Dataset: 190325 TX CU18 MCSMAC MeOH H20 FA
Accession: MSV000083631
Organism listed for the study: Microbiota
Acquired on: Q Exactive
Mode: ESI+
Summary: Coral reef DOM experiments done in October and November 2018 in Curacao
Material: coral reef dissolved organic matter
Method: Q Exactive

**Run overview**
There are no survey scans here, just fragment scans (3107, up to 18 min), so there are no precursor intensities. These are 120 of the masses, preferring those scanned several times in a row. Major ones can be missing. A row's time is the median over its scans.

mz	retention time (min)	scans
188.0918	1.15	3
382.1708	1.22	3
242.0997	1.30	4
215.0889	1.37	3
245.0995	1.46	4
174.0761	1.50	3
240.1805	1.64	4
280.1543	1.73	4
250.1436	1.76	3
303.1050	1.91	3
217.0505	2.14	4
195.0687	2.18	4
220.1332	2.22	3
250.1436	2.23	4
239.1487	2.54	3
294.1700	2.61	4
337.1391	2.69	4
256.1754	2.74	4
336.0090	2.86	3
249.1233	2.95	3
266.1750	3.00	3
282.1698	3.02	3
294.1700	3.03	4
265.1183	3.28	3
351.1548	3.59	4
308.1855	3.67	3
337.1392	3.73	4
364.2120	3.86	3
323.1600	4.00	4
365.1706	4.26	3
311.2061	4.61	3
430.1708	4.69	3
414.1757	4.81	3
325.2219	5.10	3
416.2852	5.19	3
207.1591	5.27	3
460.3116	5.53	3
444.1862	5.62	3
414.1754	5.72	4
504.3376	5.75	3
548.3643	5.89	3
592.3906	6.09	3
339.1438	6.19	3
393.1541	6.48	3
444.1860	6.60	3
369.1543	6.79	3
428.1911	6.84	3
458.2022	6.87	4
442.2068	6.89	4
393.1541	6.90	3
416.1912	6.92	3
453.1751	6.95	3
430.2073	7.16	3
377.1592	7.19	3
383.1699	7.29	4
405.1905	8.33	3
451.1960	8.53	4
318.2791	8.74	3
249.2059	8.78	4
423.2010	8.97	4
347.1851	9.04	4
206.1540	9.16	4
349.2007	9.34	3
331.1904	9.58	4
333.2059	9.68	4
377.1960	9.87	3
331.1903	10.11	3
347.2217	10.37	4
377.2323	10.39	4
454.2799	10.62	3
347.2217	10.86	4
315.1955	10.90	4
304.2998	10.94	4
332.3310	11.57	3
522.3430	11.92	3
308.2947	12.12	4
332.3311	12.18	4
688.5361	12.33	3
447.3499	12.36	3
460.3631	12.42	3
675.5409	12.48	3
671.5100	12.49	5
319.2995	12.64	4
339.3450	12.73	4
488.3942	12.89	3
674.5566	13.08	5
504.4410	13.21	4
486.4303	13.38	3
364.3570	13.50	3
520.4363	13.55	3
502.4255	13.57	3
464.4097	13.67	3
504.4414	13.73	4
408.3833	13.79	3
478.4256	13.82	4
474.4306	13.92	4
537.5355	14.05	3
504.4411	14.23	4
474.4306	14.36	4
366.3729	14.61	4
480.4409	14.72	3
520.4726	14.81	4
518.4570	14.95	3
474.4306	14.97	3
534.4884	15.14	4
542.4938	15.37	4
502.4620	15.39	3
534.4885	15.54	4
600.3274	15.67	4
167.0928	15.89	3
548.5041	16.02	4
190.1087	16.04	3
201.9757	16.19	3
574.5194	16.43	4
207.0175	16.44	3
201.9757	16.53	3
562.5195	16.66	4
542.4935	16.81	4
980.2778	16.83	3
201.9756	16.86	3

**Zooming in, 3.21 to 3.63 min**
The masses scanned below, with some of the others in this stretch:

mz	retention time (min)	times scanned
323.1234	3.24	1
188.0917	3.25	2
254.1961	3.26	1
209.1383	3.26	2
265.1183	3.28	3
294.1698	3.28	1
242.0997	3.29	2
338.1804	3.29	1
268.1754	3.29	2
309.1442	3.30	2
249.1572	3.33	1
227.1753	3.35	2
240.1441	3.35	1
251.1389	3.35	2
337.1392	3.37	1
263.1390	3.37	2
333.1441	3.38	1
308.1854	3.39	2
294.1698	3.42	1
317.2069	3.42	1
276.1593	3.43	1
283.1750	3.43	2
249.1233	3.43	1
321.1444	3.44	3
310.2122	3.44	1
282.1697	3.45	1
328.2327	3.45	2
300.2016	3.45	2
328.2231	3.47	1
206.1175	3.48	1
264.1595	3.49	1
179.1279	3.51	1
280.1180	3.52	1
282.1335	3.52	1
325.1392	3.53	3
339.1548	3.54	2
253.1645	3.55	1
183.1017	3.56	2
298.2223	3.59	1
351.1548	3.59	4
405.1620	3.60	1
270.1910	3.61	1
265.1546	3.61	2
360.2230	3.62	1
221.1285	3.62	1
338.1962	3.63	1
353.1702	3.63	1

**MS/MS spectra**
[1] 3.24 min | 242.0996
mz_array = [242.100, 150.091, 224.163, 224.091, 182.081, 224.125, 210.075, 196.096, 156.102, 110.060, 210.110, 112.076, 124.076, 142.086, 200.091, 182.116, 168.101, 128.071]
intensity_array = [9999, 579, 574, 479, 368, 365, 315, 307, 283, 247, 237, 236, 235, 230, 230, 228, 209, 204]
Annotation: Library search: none. Formula: undetermined. Losses from the precursor: CH4O to 210.075. Small ions: 156.102 C8H14NO2+, 142.086 C7H12NO2+, 128.071 C6H10NO2+, 112.076 C6H10NO+.

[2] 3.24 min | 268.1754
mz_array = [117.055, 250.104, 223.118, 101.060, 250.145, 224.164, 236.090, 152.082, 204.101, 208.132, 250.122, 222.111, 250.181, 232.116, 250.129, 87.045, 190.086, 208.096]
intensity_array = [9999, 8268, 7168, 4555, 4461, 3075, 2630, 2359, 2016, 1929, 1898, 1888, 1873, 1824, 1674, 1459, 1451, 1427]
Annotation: Ion formula probably C11H26NO6+. The call may need more than this one scan.

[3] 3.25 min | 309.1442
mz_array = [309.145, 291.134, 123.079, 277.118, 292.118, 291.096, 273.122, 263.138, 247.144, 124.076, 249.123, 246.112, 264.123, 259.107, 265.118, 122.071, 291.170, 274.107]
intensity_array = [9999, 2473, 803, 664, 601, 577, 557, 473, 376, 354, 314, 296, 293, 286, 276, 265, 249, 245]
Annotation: Ion formula C15H21N2O5+; adduct and structure open.

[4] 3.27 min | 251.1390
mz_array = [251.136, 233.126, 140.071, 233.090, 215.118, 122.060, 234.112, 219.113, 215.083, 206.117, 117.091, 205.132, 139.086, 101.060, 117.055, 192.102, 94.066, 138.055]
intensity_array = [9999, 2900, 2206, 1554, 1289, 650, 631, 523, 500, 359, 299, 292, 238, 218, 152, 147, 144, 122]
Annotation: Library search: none. Formula: undetermined. Losses from the precursor: NH3 to 234.112, CH4O to 219.113, 2 H2O to 215.118, CH3NO to 206.117. Small ions: 140.071 C7H10NO2+, 122.060 C7H8NO+, 117.091 C6H13O2+, 117.055 C5H9O3+, 101.060 C5H9O2+.

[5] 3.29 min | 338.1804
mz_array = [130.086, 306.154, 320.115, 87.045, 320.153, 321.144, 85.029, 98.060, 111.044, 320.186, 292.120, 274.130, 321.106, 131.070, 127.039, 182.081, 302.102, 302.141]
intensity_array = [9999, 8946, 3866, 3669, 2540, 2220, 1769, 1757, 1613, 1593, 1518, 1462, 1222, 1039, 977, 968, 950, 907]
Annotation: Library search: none. Formula: undetermined. Losses from the precursor: CH4O to 306.154. Small ions: 131.070 C6H11O3+, 130.086 C6H12NO2+, 127.039 C6H7O3+, 111.044 C6H7O2+, 98.060 C5H8NO+, 87.045 C4H7O2+, 85.029 C4H5O2+.

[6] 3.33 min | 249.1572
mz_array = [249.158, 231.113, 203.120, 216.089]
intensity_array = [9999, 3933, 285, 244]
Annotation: Ion formula C12H22N2NaO2+; adduct and structure open. Another ion of the same compound would help confirm this.

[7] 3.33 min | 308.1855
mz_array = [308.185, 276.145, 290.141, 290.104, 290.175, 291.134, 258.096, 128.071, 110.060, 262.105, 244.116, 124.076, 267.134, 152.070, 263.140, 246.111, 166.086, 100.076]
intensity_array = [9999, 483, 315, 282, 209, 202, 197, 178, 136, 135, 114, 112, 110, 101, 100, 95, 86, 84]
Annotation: Ion formula probably C17H26NO4+.

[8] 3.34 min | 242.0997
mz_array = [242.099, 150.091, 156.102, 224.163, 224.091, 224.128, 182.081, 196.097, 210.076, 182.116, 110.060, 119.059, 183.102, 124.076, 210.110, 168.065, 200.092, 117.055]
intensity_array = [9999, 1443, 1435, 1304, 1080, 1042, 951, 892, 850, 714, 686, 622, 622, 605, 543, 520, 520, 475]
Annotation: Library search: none. Formula: undetermined. Small ions: 168.065 C8H10NO3+, 156.102 C8H14NO2+, 117.055 C5H9O3+.

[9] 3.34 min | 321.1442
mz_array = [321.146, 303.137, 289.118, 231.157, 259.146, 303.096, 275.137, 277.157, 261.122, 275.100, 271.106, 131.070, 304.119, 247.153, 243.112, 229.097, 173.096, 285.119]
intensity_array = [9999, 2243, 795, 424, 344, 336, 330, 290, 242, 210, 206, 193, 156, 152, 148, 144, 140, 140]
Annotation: Ion formula C16H21N2O5+; adduct and structure open. A better scan would help confirm this.

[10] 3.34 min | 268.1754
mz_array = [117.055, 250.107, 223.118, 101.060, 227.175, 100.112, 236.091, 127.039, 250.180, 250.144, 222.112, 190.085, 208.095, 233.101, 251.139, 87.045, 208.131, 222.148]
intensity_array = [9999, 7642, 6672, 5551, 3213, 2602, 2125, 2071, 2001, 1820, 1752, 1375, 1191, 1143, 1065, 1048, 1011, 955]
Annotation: Ion formula probably C11H26NO6+. Estimated probability 0.67.
Annotated peaks:
- m/z 223.118 C9H19O6+ (loss of C2H7N)
- m/z 127.039 C6H7O3+
- m/z 117.055 C5H9O3+
- m/z 101.060 C5H9O2+
- m/z 87.045 C4H7O2+

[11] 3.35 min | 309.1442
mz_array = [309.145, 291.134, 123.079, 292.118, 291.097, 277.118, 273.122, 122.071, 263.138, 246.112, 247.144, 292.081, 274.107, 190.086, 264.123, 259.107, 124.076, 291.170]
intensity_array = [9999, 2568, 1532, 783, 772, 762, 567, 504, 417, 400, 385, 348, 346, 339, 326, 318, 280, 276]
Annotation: Ion formula C15H21N2O5+; adduct and structure open.

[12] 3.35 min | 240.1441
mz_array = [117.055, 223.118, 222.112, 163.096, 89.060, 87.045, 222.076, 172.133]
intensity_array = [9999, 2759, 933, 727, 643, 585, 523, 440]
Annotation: Ion formula C9H22NO6+; adduct and structure open. Estimated probability 1.00. Class: Carboxylic acids and derivatives.
Annotated peaks:
- m/z 223.118 C9H19O6+ (loss of NH3)
- m/z 163.096 C7H15O4+ (loss of C2H7NO2)
- m/z 117.055 C5H9O3+
- m/z 89.060 C4H9O2+ (loss of C5H13NO4)
- m/z 87.045 C4H7O2+

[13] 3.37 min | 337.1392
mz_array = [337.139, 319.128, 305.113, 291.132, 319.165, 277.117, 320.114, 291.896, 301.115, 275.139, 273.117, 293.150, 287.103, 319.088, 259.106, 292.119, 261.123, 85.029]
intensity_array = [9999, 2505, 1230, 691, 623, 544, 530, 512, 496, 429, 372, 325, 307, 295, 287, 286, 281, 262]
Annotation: Ion formula C16H21N2O6+; adduct and structure open.

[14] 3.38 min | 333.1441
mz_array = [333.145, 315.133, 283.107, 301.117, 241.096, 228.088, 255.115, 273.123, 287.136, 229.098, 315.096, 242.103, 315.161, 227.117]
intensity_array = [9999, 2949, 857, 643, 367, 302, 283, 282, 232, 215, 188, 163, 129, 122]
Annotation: Ion formula probably C17H21N2O5+. Another ion of the same compound would help confirm this.

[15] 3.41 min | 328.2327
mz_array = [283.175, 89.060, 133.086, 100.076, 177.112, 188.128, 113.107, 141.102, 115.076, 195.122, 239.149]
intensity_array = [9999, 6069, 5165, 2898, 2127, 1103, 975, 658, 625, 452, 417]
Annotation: Ion formula C14H34NO7+; adduct and structure open. Estimated probability 0.95. Class: Organooxygen compounds. A better scan would help confirm this.
Annotated peaks:
- m/z 239.149 C10H23O6+ (loss of C4H11NO)
- m/z 195.122 C8H19O5+ (loss of C6H15NO2)
- m/z 177.112 C8H17O4+
- m/z 133.086 C6H13O3+
- m/z 115.076 C6H11O2+
- m/z 89.060 C4H9O2+

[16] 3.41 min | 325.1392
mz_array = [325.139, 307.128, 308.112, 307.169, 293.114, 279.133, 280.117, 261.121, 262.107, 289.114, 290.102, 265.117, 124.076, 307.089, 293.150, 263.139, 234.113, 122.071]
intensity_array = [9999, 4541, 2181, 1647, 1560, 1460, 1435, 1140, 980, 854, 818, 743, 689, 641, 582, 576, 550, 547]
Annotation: Ion formula C15H21N2O6+; adduct and structure open. A better scan would help confirm this.

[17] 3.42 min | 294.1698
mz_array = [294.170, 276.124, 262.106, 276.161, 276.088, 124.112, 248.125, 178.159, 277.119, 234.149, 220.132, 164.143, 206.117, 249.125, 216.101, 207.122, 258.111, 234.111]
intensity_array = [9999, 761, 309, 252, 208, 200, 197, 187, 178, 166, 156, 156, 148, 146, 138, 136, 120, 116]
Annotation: Ion formula probably C16H24NO4+.

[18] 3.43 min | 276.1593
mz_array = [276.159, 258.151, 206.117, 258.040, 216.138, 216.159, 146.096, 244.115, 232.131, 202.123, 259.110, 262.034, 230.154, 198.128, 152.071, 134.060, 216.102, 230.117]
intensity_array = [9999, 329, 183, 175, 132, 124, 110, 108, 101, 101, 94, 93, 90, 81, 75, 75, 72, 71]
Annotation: Likely formula C16H21NO3 ([M+H]+, ion C16H22NO3+).

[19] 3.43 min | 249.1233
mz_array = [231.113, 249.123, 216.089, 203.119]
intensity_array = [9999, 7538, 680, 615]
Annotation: Likely formula C13H16N2O3 ([M+H]+, ion C13H17N2O3+). Estimated probability 0.74.
Possible structures for C13H16N2O3 [M+H]+ (probability):
- CC1=C(N2CC2)C(=O)C(CCO)=C(N2CC2)C1=O (0.07)
- Cc1c(CO)c2c(n1C)C(=O)C=C(N(C)C)C2=O (0.07)
- none of these (0.86)
Annotated peaks:
- m/z 249.123 C13H17N2O3+ precursor
- m/z 231.113 C13H15N2O2+ (loss of H2O)
- m/z 203.119 C12H15N2O+ (loss of CH2O2)

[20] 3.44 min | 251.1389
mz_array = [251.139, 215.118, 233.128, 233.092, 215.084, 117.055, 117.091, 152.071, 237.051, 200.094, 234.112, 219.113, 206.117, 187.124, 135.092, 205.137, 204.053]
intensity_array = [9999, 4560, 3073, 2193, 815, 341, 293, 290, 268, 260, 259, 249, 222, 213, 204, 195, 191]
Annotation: Likely formula C13H18N2O3 ([M+H]+, ion C13H19N2O3+). Estimated probability 0.72.
Annotated peaks:
- m/z 251.139 C13H19N2O3+ precursor
- m/z 233.128 C13H17N2O2+ (loss of H2O)
- m/z 219.113 C12H15N2O2+ (loss of CH4O)
- m/z 215.118 C13H15N2O+ (loss of 2 H2O)
- m/z 206.117 C12H16NO2+ (loss of CH3NO)
- m/z 187.124 C12H15N2+ (loss of CH2O2 + H2O)
- m/z 152.071 C8H10NO2+ (loss of C5H9NO)
- m/z 135.092 C8H11N2+ (loss of C5H8O3)
- m/z 117.091 C6H13O2+ (loss of C7H6N2O)
- m/z 117.055 C5H9O3+ (loss of C8H10N2)

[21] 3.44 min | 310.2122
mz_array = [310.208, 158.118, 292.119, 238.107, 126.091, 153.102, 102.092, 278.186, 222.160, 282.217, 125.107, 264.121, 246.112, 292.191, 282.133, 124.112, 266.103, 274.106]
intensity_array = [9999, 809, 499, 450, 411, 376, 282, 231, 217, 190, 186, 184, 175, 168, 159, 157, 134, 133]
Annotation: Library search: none. Formula: undetermined. Losses from the precursor: CO to 282.217, CH4O to 278.186. Small ions: 158.118 C8H16NO2+, 153.102 C8H13N2O+, 126.091 C7H12NO+, 125.107 C7H13N2+, 124.112 C8H14N+, 102.092 C5H12NO+.

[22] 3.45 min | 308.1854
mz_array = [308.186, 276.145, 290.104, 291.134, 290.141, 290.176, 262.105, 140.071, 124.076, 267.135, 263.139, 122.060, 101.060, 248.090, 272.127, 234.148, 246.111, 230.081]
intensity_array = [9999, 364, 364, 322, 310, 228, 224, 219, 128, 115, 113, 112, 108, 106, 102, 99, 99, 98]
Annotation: Ion formula probably C17H26NO4+.

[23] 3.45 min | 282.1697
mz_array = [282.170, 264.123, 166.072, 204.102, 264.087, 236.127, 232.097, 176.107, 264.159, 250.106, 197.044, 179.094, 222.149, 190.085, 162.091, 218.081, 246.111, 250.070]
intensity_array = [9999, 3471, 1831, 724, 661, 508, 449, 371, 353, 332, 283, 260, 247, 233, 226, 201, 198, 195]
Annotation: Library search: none. Formula: undetermined. Losses from the precursor: H2O to 264.159.

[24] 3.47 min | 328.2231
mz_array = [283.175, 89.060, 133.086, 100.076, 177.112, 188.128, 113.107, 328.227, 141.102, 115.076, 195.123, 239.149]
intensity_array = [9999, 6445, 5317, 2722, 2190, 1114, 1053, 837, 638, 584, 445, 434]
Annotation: Ion formula probably C16H30N3O4+. The call may need more than this one scan. Estimated probability 0.74.
Annotated peaks:
- m/z 328.227 C16H30N3O4+ precursor
- m/z 188.128 C9H18NO3+ (loss of C7H12N2O)
- m/z 141.102 C7H13N2O+ (loss of C9H17NO3)
- m/z 115.076 C6H11O2+
- m/z 113.107 C6H13N2+
- m/z 100.076 C5H10NO+

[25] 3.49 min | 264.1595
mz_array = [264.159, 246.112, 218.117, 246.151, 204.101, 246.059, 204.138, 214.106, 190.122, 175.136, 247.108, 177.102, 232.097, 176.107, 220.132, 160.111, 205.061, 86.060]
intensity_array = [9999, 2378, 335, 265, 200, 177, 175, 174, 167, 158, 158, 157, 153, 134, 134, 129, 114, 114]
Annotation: Ion formula probably C15H22NO3+. The call may need more than this one scan.

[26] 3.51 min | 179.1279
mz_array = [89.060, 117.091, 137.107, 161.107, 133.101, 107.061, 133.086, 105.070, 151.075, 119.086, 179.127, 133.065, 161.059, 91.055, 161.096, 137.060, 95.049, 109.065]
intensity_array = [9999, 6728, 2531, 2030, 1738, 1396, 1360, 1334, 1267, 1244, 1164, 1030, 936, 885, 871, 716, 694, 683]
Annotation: Tentatively 2-[2-(2-Ethoxyethoxy)ethoxy]ethanol, CCOCCOCCOCCO or a related isomer (C8H18O4, [M+H]+). Estimated probability 0.55. Class: Organooxygen compounds.
Possible structures for C8H18O4 [M+H]+ (probability):
- 2-[2-(2-Ethoxyethoxy)ethoxy]ethanol, CCOCCOCCOCCO (0.27)
- none of these (0.73)
Annotated peaks:
- m/z 179.127 C8H19O4+ precursor
- m/z 133.086 C6H13O3+ (loss of C2H6O)
- m/z 117.091 C6H13O2+ (loss of C2H6O2)
- m/z 109.065 C7H9O+
- m/z 95.049 C6H7O+
- m/z 91.055 C7H7+
- m/z 89.060 C4H9O2+ (loss of C4H10O2)

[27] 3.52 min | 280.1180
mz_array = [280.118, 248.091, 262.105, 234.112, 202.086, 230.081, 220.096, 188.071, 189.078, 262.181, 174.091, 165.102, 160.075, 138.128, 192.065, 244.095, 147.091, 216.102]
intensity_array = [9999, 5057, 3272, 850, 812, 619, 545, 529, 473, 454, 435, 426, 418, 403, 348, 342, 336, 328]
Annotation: Ion formula C14H18NO5+; adduct and structure open.

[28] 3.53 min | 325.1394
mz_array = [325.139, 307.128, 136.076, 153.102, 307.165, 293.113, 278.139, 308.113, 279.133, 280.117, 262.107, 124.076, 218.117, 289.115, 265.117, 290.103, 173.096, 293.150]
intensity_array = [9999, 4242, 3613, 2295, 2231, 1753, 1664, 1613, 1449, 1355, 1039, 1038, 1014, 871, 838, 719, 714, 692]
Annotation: Ion formula C15H21N2O6+; adduct and structure open. Estimated probability 0.99.
Annotated peaks:
- m/z 325.139 C15H21N2O6+ precursor
- m/z 308.113 C15H18NO6+ (loss of NH3)
- m/z 293.113 C14H17N2O5+ (loss of CH4O)
- m/z 290.103 C15H16NO5+ (loss of H2O + NH3)
- m/z 262.107 C14H16NO4+ (loss of CH5NO2)
- m/z 218.117 C13H16NO2+ (loss of C2H5NO4)
- m/z 173.096 C12H13O+ (loss of C3H8N2O5)
- m/z 153.102 C8H13N2O+ (loss of C7H8O5)
- m/z 136.076 C8H10NO+ (loss of C7H11NO5)
- m/z 124.076 C7H10NO+

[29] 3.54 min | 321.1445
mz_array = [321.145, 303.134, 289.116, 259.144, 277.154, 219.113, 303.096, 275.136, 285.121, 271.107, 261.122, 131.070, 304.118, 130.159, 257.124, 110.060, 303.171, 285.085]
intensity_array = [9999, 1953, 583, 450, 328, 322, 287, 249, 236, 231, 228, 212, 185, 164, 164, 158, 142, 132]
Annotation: Likely formula C16H20N2O5 ([M+H]+, ion C16H21N2O5+). Estimated probability 0.79.
Annotated peaks:
- m/z 321.145 C16H21N2O5+ precursor
- m/z 304.118 C16H18NO5+ (loss of NH3)
- m/z 303.134 C16H19N2O4+ (loss of H2O)
- m/z 277.154 C15H21N2O3+ (loss of CO2)
- m/z 259.144 C15H19N2O2+ (loss of CH2O3)
- m/z 219.113 C12H15N2O2+ (loss of C4H6O3)
- m/z 131.070 C6H11O3+ (loss of C10H10N2O2)
- m/z 110.060 C6H8NO+

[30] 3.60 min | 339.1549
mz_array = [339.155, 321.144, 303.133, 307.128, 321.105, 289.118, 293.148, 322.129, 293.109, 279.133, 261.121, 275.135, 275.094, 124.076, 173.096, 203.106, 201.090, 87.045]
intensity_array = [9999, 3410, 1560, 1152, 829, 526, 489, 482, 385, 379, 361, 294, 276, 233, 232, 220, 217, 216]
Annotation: Ion formula C16H23N2O6+; adduct and structure open.

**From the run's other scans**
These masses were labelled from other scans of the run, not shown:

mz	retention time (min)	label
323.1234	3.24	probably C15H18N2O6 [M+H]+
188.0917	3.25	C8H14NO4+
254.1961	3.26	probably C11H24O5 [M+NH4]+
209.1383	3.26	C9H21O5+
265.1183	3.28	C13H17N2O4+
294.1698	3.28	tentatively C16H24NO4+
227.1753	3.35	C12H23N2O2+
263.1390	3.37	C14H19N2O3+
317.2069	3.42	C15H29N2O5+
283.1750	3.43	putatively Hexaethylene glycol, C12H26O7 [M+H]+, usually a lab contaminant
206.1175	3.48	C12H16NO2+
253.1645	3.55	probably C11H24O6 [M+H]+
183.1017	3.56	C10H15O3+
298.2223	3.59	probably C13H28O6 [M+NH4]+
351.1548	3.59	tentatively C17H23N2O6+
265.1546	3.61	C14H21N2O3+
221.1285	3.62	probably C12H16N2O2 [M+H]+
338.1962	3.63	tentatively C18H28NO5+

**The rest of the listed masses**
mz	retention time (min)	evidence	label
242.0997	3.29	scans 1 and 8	no label
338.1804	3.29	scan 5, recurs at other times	no label (perhaps background, or a peak's tail)
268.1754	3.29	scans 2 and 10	tentatively C11H26NO6+
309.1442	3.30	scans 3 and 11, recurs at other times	probably C15H21N2O5+ (perhaps background, or a peak's tail)
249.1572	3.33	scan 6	probably C12H22N2NaO2+
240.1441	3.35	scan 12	C9H22NO6+
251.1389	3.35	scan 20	probably C13H18N2O3 [M+H]+
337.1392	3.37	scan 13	probably C16H21N2O6+
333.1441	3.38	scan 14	tentatively C17H21N2O5+
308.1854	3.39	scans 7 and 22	tentatively C17H26NO4+
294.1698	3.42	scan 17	tentatively C16H24NO4+
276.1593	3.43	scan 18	probably C16H21NO3 [M+H]+
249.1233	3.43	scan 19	probably C13H16N2O3 [M+H]+
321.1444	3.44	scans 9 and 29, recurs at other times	probably C16H20N2O5 [M+H]+ (perhaps background, or a peak's tail)
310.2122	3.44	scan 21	no label
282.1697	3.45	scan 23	no label
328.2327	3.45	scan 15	probably C14H34NO7+, in a PEG-type series, so probably a contaminant
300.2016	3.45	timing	probably [M+NH4]+ of the molecule that gives 283.1750 (putatively Hexaethylene glycol), usually a lab contaminant
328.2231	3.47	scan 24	tentatively C16H30N3O4+
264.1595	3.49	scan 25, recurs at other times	tentatively C15H22NO3+ (perhaps background, or a peak's tail)
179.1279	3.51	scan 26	tentatively 2-[2-(2-Ethoxyethoxy)ethoxy]ethanol or an isomer, C8H18O4 [M+H]+, usually a lab contaminant
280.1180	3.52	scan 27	probably C14H18NO5+
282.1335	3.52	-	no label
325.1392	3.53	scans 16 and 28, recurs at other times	probably C15H21N2O6+ (perhaps background, or a peak's tail)
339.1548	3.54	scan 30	probably C16H23N2O6+
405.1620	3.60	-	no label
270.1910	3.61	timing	probably [M+NH4]+ of the molecule that gives 253.1645 (C11H24O6)
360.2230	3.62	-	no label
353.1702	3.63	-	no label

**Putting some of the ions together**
- At 3.43 min, 2 masses probably come from one molecule, putatively Hexaethylene glycol (C12H26O7), usually a lab contaminant: 283.1750 [M+H]+ and 300.2016 [M+NH4]+.
- At 3.55 min, 2 masses probably come from one molecule, C11H24O6: 253.1645 [M+H]+ and 270.1910 [M+NH4]+.